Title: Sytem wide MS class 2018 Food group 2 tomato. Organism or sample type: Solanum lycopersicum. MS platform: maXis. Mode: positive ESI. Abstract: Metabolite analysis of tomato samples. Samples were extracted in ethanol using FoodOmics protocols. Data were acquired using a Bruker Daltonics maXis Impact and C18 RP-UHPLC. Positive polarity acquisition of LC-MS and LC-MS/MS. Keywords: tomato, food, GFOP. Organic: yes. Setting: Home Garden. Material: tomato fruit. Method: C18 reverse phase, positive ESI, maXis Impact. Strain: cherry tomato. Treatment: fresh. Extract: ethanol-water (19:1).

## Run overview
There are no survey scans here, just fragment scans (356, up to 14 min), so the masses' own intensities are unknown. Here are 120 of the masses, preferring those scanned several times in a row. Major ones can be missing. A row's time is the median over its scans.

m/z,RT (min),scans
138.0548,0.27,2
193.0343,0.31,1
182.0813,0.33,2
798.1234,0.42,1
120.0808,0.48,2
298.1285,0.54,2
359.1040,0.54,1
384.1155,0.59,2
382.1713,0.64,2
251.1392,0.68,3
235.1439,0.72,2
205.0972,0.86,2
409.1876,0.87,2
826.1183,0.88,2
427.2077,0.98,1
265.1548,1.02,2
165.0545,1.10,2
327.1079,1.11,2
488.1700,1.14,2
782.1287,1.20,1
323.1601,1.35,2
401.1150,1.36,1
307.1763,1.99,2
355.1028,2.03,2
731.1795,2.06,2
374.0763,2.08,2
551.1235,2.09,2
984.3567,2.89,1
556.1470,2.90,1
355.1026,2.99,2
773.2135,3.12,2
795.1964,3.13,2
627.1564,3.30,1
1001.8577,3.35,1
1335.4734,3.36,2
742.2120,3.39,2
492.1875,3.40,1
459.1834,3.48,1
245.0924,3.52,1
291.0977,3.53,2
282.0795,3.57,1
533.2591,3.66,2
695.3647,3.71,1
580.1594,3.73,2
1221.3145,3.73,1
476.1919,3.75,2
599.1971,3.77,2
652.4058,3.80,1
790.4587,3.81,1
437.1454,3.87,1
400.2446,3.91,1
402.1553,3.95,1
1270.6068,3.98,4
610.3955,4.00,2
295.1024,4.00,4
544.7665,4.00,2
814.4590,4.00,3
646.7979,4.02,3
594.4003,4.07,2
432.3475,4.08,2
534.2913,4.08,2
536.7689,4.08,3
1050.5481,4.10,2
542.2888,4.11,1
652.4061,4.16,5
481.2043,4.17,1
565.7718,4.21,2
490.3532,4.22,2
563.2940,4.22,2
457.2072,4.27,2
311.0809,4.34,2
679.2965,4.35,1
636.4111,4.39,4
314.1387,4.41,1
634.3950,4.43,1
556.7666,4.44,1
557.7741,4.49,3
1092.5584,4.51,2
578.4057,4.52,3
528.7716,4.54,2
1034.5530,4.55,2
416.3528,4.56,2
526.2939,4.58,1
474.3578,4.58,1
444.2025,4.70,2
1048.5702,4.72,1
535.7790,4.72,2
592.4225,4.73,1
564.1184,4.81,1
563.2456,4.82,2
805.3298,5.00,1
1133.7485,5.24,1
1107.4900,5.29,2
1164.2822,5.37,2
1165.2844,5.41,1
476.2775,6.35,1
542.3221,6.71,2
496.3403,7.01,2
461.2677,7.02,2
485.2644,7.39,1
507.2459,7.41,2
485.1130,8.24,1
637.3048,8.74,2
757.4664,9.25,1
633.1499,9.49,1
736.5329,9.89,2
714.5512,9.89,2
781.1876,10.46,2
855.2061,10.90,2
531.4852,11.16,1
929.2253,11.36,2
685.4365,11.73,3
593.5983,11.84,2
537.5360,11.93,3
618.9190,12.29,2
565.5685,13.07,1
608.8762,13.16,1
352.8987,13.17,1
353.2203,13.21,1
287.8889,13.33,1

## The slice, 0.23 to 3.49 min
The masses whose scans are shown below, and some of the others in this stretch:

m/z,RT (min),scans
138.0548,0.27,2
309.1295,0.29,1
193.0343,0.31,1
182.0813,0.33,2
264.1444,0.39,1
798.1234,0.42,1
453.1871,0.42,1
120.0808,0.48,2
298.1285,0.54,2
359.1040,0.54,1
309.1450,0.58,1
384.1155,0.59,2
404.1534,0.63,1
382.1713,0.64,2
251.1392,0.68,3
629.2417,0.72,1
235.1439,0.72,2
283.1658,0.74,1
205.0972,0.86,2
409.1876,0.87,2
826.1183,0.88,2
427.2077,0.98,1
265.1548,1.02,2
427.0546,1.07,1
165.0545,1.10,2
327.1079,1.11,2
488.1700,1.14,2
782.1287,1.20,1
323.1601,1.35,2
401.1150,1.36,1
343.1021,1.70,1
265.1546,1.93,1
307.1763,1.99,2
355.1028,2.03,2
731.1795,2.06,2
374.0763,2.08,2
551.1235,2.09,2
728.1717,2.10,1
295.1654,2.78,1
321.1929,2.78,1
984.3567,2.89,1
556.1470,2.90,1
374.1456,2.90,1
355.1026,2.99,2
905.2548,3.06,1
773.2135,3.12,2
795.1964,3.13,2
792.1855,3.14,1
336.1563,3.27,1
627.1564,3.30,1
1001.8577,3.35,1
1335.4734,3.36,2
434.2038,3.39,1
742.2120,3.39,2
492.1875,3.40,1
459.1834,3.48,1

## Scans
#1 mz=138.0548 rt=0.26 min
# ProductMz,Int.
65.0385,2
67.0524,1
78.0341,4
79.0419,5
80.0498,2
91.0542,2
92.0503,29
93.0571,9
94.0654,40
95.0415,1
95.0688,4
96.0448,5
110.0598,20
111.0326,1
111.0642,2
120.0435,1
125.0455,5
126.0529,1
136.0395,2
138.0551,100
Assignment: The ion is C7H8NO2+. Likely class: Pyridines and derivatives.
Assigned peaks: 138.0551 = C7H8NO2+ precursor | 110.0598 = C6H8NO+ (CO lost) | 96.0448 = C5H6NO+ (C2H2O lost) | 94.0654 = C6H8N+ (CO2 lost) | 93.0571 = C6H7N+• | 92.0503 = C6H6N+ (CH2O2 lost) | 79.0419 = C5H5N+• | 78.0341 = C5H4N+ (C2H4O2 lost) | 65.0385 = C5H5+ (C2H3NO2 lost)

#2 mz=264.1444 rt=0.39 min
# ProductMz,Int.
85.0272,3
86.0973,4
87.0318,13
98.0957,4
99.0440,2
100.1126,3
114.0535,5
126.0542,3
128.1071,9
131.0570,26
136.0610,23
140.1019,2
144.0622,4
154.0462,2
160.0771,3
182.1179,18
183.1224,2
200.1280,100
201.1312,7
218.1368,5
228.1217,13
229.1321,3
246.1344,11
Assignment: Ion C11H22NO6+, likely [M+H]+ of C11H21NO6; structure open. Likely class: Carboxylic acids and derivatives.
Assigned peaks: 246.1344 = C11H20NO5+ (H2O lost) | 200.1280 = C10H18NO3+ (CH2O2 + H2O lost) | 182.1179 = C10H16NO2+ | 136.0610 = C4H10NO4+ | 128.1071 = C7H14NO+ | 98.0957 = C6H12N+ | 86.0973 = C5H12N+
Chance of each structure for C11H21NO6 [M+H]+: CC(C)CC(NCC(=O)C(O)C(O)CO)C(=O)O 0.19 | CC(C)CC(NCC1(O)OCC(O)C1O)C(=O)O (in silico) 0.16 | something else 0.65

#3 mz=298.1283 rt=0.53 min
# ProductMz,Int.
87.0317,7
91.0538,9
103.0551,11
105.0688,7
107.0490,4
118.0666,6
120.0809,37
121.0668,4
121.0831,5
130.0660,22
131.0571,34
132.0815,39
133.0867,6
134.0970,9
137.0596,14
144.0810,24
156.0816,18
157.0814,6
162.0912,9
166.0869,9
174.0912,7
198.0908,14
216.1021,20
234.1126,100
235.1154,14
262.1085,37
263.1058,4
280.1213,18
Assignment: Ion C14H20NO6+, likely [M+H]+ of C14H19NO6; structure open. Likely class: Carboxylic acids and derivatives.
Assigned peaks: 234.1126 = C13H16NO3+ (CH2O2 + H2O lost) | 216.1021 = C13H14NO2+ | 198.0908 = C13H12NO+ | 174.0912 = C11H12NO+ | 166.0869 = C9H12NO2+ | 162.0912 = C10H12NO+ | 156.0816 = C11H10N+ | 144.0810 = C10H10N+ | 137.0596 = C8H9O2+ | 134.0970 = C9H12N+ | 132.0815 = C9H10N+ | 130.0660 = C9H8N+ | 120.0809 = C8H10N+ | 107.0490 = C7H7O+ | 103.0551 = C8H7+ | 91.0538 = C7H7+
Chance of each structure for C14H19NO6 [M+H]+: O=C(O)C(Cc1ccccc1)NCC1(O)OCC(O)C1O 0.28 | O=CC(NC(Cc1ccccc1)C(=O)O)C(O)C(O)CO (in silico) 0.05 | O=C(O)C(Cc1ccccc1)N=CC(O)C(O)C(O)CO (in silico) 0.03 | something else 0.64

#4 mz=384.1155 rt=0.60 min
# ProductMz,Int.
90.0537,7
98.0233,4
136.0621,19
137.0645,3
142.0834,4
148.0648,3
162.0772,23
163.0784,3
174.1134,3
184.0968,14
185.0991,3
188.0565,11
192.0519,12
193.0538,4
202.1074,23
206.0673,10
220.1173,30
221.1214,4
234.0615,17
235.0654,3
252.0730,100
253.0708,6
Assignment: Level 3: C14H17N5O8 | [M+H]+ | S-N6-succinyladenosine or isomer | O=C(O)CC(Nc1ncnc2c1ncn2C1OC(CO)C(O)C1O)C(=O)O. (Nucleosides, nucleotides, and analogues / Purine nucleosides).
Assigned peaks: 252.0730 = C9H10N5O4+ | 206.0673 = C8H8N5O2+ | 192.0519 = C7H6N5O2+ | 188.0565 = C8H6N5O+ | 162.0772 = C7H8N5+ | 136.0621 = C5H6N5+

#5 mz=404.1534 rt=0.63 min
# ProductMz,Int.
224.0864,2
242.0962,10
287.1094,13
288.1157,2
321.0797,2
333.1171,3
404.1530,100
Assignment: Ion C15H27NNaO10+, likely [M+Na]+ of C15H27NO10; structure open.
Assigned peaks: 404.1530 = C15H27NNaO10+ precursor | 333.1171 = C14H21O9+ | 321.0797 = C10H18NaO10+ (C5H9N lost) | 287.1094 = C11H20NaO7+
Chance of each structure for C15H27NO10 [M+Na]+: CC(C)(COC1OC(CO)C(O)C(O)C1O)C(O)C(=O)NCCC(=O)O 0.19 | something else 0.81

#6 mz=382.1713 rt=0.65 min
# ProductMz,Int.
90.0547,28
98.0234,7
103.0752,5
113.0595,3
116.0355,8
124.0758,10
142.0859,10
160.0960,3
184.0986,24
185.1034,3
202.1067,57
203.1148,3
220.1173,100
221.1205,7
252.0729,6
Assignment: Appears at about the same time as scan 5, and together they fit one molecule, C15H27NO10, as [M+Na]+ there and [M+H]+ here. Tentatively CC(C)(COC1OC(CO)C(O)C(O)C1O)C(O)C(=O)NCCC(=O)O or a related isomer (C15H27NO10, [M+H]+).
Assigned peaks: 220.1173 = C9H18NO5+ | 202.1067 = C9H16NO4+ | 142.0859 = C7H12NO2+ | 124.0758 = C7H10NO+ | 103.0752 = C5H11O2+ | 98.0234 = C4H4NO2+ | 90.0547 = C3H8NO2+
Chance of each structure for C15H27NO10 [M+H]+: CC(C)(COC1OC(CO)C(O)C(O)C1O)C(O)C(=O)NCCC(=O)O 0.24 | something else 0.76

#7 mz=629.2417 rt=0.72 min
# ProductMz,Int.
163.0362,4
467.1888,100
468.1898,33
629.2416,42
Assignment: Tentative composition C27H42NaO15+.
Assigned peaks: 629.2416 = C27H42NaO15+ precursor | 467.1888 = C21H32NaO10+

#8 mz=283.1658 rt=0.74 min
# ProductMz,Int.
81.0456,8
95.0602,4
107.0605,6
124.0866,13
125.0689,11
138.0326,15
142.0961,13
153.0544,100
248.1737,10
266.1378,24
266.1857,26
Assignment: Ranked ion formulas (unconfirmed): C14H23N2O4+, score 0.85. If C14H23N2O4+: assigned product ions: 266.1378 C14H20NO4+, 153.0544 C8H9O3+, 107.0605 C6H7N2+, 95.0602 C5H7N2+, 81.0456 C4H5N2+. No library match.

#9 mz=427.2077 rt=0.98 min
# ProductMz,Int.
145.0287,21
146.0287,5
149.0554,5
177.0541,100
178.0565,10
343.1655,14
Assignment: Ion C20H31N2O8+, likely [M+H]+ of C20H30N2O8; structure open. Likely class: Cinnamic acids and derivatives.
Assigned peaks: 343.1655 = C19H23N2O4+ | 177.0541 = C10H9O3+ | 149.0554 = C4H9N2O4+ | 145.0287 = C9H5O2+
Chance of each structure for C20H30N2O8 [M+H]+: COc1cc(C=CC(=O)NCCCCNCC(=O)C(O)C(O)C(O)CO)ccc1O (in silico) 0.21 | something else 0.79

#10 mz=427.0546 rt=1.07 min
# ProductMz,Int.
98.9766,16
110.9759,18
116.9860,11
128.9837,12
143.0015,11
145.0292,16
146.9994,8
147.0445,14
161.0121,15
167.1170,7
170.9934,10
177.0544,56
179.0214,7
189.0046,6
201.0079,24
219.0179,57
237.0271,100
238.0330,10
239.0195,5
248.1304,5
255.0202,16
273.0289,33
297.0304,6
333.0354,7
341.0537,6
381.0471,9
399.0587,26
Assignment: Reads as calcium adduct ion (CaC13H22NO10Cl+).

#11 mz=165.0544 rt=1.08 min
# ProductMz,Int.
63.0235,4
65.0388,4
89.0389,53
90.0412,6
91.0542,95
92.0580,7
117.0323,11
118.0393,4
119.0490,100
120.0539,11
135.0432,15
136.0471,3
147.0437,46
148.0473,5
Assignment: The ion is C9H9O3+. Likely class: Cinnamic acids and derivatives.
Assigned peaks: 147.0437 = C9H7O2+ (H2O lost) | 135.0432 = C8H7O2+ (CH2O lost) | 119.0490 = C8H7O+ (CH2O2 lost) | 91.0542 = C7H7+ (C2H2O3 lost) | 89.0389 = C7H5+ (C2H4O3 lost) | 63.0235 = C5H3+

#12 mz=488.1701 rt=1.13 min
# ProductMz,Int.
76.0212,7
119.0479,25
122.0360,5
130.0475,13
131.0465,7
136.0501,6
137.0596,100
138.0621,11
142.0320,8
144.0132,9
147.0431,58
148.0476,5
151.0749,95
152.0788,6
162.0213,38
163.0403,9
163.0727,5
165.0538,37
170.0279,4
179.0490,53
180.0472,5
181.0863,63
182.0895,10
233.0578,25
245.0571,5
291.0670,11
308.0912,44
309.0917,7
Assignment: Ion C20H30N3O9S+, likely [M+H]+ of C20H29N3O9S; structure open. Likely class: Carboxylic acids and derivatives.
Assigned peaks: 291.0670 = C13H13N3O3S+• | 181.0863 = C10H13O3+ | 180.0472 = C9H10NOS+ | 170.0279 = C7H8NO2S+ | 165.0538 = C9H9O3+ | 162.0213 = C5H8NO3S+ | 151.0749 = C9H11O2+ | 147.0431 = C9H7O2+ | 142.0320 = C6H8NOS+ | 137.0596 = C8H9O2+ | 136.0501 = C6H6N3O+ | 119.0479 = C6H5N3+• | 76.0212 = C2H6NS+
Chance of each structure for C20H29N3O9S [M+H]+: COc1cc(C(CCO)SCC(NC(=O)CCC(N)C(=O)O)C(=O)NCC(=O)O)ccc1O (in silico) 0.18 | COc1cc(CC(CO)SCC(NC(=O)CCC(N)C(=O)O)C(=O)NCC(=O)O)ccc1O 0.06 | something else 0.76

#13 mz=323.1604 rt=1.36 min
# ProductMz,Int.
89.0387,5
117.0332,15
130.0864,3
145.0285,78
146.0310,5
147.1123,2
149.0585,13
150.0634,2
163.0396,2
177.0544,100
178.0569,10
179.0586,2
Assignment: Ion C16H23N2O5+, likely [M+H]+ of C16H22N2O5; structure open. Likely class: Cinnamic acids and derivatives.
Assigned peaks: 177.0544 = C10H9O3+ | 145.0285 = C9H5O2+ | 117.0332 = C8H5O+ | 89.0387 = C7H5+
Chance of each structure for C16H22N2O5 [M+H]+: Feruloyl lysine, COc1cc(C=CC(=O)NCCCCC(N)C(=O)O)ccc1O (in silico) 0.12 | COc1cc(C=CC(=O)NC(CCCCN)C(=O)O)ccc1O (in silico) 0.03 | something else 0.85

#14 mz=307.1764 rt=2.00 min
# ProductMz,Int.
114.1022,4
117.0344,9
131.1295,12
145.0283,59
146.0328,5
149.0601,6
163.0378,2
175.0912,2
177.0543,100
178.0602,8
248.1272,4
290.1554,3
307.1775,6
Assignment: [M+H]+ of C15H22N4O3, probably Feruloyl agmatine, COc1cc(C=CC(=O)NCCCCNC(=N)N)ccc1O. Likely class: Cinnamic acids and derivatives.
Assigned peaks: 307.1775 = C15H23N4O3+ precursor | 248.1272 = C14H18NO3+ (CH5N3 lost) | 177.0543 = C10H9O3+ feruloyl acylium | 149.0601 = C9H9O2+ | 145.0283 = C9H5O2+ | 131.1295 = C5H15N4+ | 117.0344 = C8H5O+
Chance of each structure for C15H22N4O3 [M+H]+: Feruloyl agmatine, COc1cc(C=CC(=O)NCCCCNC(=N)N)ccc1O 0.76 | something else 0.24

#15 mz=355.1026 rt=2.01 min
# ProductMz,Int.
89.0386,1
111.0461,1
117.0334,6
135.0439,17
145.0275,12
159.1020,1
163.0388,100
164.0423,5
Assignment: C16H18O9, seen as [M+H]+. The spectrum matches Chlorogenic Acid, OC(=O)C1(O)CC(O)C(O)C(OC(=O)C=Cc2ccc(O)c(O)c2)C1 (MSI level 2). Alternative with the same formula: Cryptochlorogenic acid (O=C(C=Cc1ccc(O)c(O)c1)OC1C(O)CC(O)(C(=O)O)CC1O).
Assigned peaks: 163.0388 = C9H7O3+ | 145.0275 = C9H5O2+ | 135.0439 = C8H7O2+ | 117.0334 = C8H5O+ | 89.0386 = C7H5+

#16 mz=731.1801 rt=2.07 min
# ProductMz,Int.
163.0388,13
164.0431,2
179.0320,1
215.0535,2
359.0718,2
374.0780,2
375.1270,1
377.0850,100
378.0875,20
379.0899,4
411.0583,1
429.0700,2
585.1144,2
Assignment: Comes out with scan 15, and together they fit one molecule, C16H18O9, as [M+H]+ there and [2M+Na]+ here. So this ion is probably C32H36NaO18+.
Assigned peaks: 377.0850 = C16H18NaO9+ | 163.0388 = C9H7O3+

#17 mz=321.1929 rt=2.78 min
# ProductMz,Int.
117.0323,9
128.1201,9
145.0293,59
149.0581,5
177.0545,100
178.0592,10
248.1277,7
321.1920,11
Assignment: Ion C16H25N4O3+, likely [M+H]+ of C16H24N4O3; structure open. Likely class: Cinnamic acids and derivatives.
Assigned peaks: 321.1920 = C16H25N4O3+ precursor | 248.1277 = C14H18NO3+ (C2H7N3 lost) | 177.0545 = C10H9O3+ | 145.0293 = C9H5O2+
Chance of each structure for C16H24N4O3 [M+H]+: CN=C(N)NCCCCNC(=O)C=Cc1ccc(O)c(OC)c1 (in silico) 0.20 | something else 0.80

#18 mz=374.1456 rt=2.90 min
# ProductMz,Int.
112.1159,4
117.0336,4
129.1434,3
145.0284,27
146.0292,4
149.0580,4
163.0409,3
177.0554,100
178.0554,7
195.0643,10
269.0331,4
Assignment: Ion C16H24NO9+, likely [M+NH4]+ of C16H20O9; structure open. Likely class: Organooxygen compounds.
Assigned peaks: 195.0643 = C10H11O4+ | 177.0554 = C10H9O3+ | 145.0284 = C9H5O2+ | 117.0336 = C8H5O+
Chance of each structure for C16H20O9 [M+NH4]+: COc1cc(C=CC(=O)O)ccc1OC1OC(CO)C(O)C(O)C1O 0.53 | Feruloyl Hexoside, COc1cc(C=CC(=O)OC2OC(CO)C(O)C(O)C2O)ccc1O 0.12 | something else 0.35

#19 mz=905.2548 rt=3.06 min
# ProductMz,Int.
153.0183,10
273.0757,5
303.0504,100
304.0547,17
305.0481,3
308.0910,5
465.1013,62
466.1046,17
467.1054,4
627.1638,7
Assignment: Ion C38H49O25+, likely [M+H]+ of C38H48O25; structure open.
Assigned peaks: 627.1638 = C20H35O22+ | 465.1013 = C21H21O12+ | 303.0504 = C15H11O7+ | 273.0757 = C15H13O5+ | 153.0183 = C7H5O4+

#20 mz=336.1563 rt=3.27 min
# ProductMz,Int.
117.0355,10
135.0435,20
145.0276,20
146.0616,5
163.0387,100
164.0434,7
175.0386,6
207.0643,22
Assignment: Ranked ion formulas (unconfirmed): C16H22N3O5+, score 0.14. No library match.

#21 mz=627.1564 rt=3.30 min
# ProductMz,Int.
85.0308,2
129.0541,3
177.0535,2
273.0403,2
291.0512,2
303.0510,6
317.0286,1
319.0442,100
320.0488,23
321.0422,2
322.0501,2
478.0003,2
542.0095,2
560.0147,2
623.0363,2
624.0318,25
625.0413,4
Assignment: The ion is C27H31O17+.
Assigned peaks: 319.0442 = C15H11O8+ | 303.0510 = C15H11O7+

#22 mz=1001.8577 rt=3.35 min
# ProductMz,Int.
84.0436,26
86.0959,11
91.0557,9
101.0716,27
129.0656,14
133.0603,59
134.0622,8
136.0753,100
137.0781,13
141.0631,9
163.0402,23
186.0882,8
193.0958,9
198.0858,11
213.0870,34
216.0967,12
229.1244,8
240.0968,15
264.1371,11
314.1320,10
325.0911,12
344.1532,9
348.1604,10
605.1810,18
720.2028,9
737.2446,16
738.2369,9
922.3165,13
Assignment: By mass alone: 136.0753 C8H10NO+, 129.0656 C5H9N2O2+, 86.0959 C5H12N+. Often a marker: 136.0753 (tyrosine immonium); isomers are possible. No confident formula. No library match.

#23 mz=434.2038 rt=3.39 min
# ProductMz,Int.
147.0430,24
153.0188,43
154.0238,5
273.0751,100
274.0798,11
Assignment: Tentative composition C19H32NO10+. This scan alone may not settle the call. Some main peaks are unassigned, so the spectrum may be mixed.

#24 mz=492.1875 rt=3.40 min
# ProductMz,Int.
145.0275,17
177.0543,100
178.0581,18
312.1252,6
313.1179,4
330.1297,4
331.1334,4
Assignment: The ion is C24H30NO10+.
Assigned peaks: 331.1334 = C22H19O3+ | 177.0543 = C10H9O3+ | 145.0275 = C9H5O2+

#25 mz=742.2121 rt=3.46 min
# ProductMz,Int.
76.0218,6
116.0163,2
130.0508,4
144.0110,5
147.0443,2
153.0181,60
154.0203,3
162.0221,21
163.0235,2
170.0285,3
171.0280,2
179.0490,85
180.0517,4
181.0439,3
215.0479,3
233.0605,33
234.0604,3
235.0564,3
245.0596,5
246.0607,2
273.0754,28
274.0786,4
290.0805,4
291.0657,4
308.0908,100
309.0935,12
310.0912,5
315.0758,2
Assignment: The ion is C31H40N3O16S+.
Assigned peaks: 310.0912 = C14H16NO7+ | 291.0657 = C18H11O4+ | 162.0221 = C5H8NO3S+ | 153.0181 = C7H5O4+ | 144.0110 = C5H6NO2S+ | 76.0218 = C2H6NS+

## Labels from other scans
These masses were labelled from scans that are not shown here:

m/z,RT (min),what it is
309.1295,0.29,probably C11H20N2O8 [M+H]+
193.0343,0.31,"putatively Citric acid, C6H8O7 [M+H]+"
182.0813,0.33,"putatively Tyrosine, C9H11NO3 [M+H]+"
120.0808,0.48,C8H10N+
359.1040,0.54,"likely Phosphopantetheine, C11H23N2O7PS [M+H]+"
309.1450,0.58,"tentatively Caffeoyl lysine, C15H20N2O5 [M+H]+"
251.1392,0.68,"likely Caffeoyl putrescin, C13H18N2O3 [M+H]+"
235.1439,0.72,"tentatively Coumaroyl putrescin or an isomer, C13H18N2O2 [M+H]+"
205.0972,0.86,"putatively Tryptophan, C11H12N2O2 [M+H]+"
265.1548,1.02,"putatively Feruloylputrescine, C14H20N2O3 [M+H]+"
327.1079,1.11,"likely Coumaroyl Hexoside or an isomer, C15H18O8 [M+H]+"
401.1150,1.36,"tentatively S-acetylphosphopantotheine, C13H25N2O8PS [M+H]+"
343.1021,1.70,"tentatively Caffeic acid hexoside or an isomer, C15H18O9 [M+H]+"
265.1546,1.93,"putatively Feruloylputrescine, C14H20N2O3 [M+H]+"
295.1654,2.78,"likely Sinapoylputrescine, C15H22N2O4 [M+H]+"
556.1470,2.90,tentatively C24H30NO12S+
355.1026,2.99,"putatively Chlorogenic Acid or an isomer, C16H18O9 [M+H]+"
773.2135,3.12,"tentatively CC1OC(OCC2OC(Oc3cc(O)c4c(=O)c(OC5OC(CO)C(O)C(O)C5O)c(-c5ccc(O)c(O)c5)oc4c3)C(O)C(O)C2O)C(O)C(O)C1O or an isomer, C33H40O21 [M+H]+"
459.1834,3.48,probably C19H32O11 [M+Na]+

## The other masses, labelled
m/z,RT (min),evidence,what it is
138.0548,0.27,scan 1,C7H8NO2+
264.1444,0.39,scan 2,probably C11H21NO6 [M+H]+
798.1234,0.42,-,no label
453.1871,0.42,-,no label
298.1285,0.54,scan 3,probably C14H19NO6 [M+H]+
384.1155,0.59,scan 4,"tentatively S-N6-succinyladenosine or an isomer, C14H17N5O8 [M+H]+"
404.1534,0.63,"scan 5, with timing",probably [M+Na]+ of the molecule that gives 382.1713 (C15H27NO10)
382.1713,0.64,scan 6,"tentatively CC(C)(COC1OC(CO)C(O)C(O)C1O)C(O)C(=O)NCCC(=O)O or an isomer, C15H27NO10 [M+H]+"
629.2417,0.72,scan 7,tentatively C27H42NaO15+
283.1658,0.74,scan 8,no label
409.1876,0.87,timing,probably [2M+H]+ of the molecule that gives 205.0972 (putatively Tryptophan)
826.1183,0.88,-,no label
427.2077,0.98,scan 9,probably C20H30N2O8 [M+H]+
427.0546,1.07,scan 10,probably a calcium adduct ion
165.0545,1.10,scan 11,C9H9O3+
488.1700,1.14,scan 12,probably C20H29N3O9S [M+H]+
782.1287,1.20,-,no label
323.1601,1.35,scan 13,probably C16H22N2O5 [M+H]+
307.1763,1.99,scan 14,"likely Feruloyl agmatine, C15H22N4O3 [M+H]+"
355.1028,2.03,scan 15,"putatively Chlorogenic Acid or an isomer, C16H18O9 [M+H]+"
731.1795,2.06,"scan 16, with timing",probably [2M+Na]+ of the molecule that gives 355.1028 (putatively Chlorogenic Acid or an isomer)
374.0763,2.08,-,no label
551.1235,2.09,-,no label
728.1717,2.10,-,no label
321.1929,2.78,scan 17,probably C16H24N4O3 [M+H]+
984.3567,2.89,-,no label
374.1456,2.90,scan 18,probably C16H20O9 [M+NH4]+
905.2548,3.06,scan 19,probably C38H48O25 [M+H]+
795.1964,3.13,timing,probably [M+Na]+ of the molecule that gives 773.2135 (C33H40O21)
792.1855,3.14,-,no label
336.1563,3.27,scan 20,no label
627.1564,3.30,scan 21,C27H31O17+
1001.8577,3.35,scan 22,no label
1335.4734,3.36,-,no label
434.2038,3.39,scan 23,tentatively C19H32NO10+ (the spectrum may be mixed)
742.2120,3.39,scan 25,C31H40N3O16S+
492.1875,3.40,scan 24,C24H30NO10+

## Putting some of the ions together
- At 0.64 min, 2 masses probably come from one molecule, tentatively CC(C)(COC1OC(CO)C(O)C(O)C1O)C(O)C(=O)NCCC(=O)O or an isomer (C15H27NO10): 382.1713 [M+H]+ and 404.1534 [M+Na]+.
- At 0.86 min, 2 masses probably come from one molecule, putatively Tryptophan (C11H12N2O2): 205.0972 [M+H]+ and 409.1876 [2M+H]+.
- At 2.03 min, 2 masses probably come from one molecule, putatively Chlorogenic Acid or an isomer (C16H18O9): 355.1028 [M+H]+ and 731.1795 [2M+Na]+.
- At 3.12 min, 2 masses probably come from one molecule, tentatively CC1OC(OCC2OC(Oc3cc(O)c4c(=O)c(OC5OC(CO)C(O)C(O)C5O)c(-c5ccc(O)c(O)c5)oc4c3)C(O)C(O)C2O)C(O)C(O)C1O or an isomer (C33H40O21): 773.2135 [M+H]+ and 795.1964 [M+Na]+.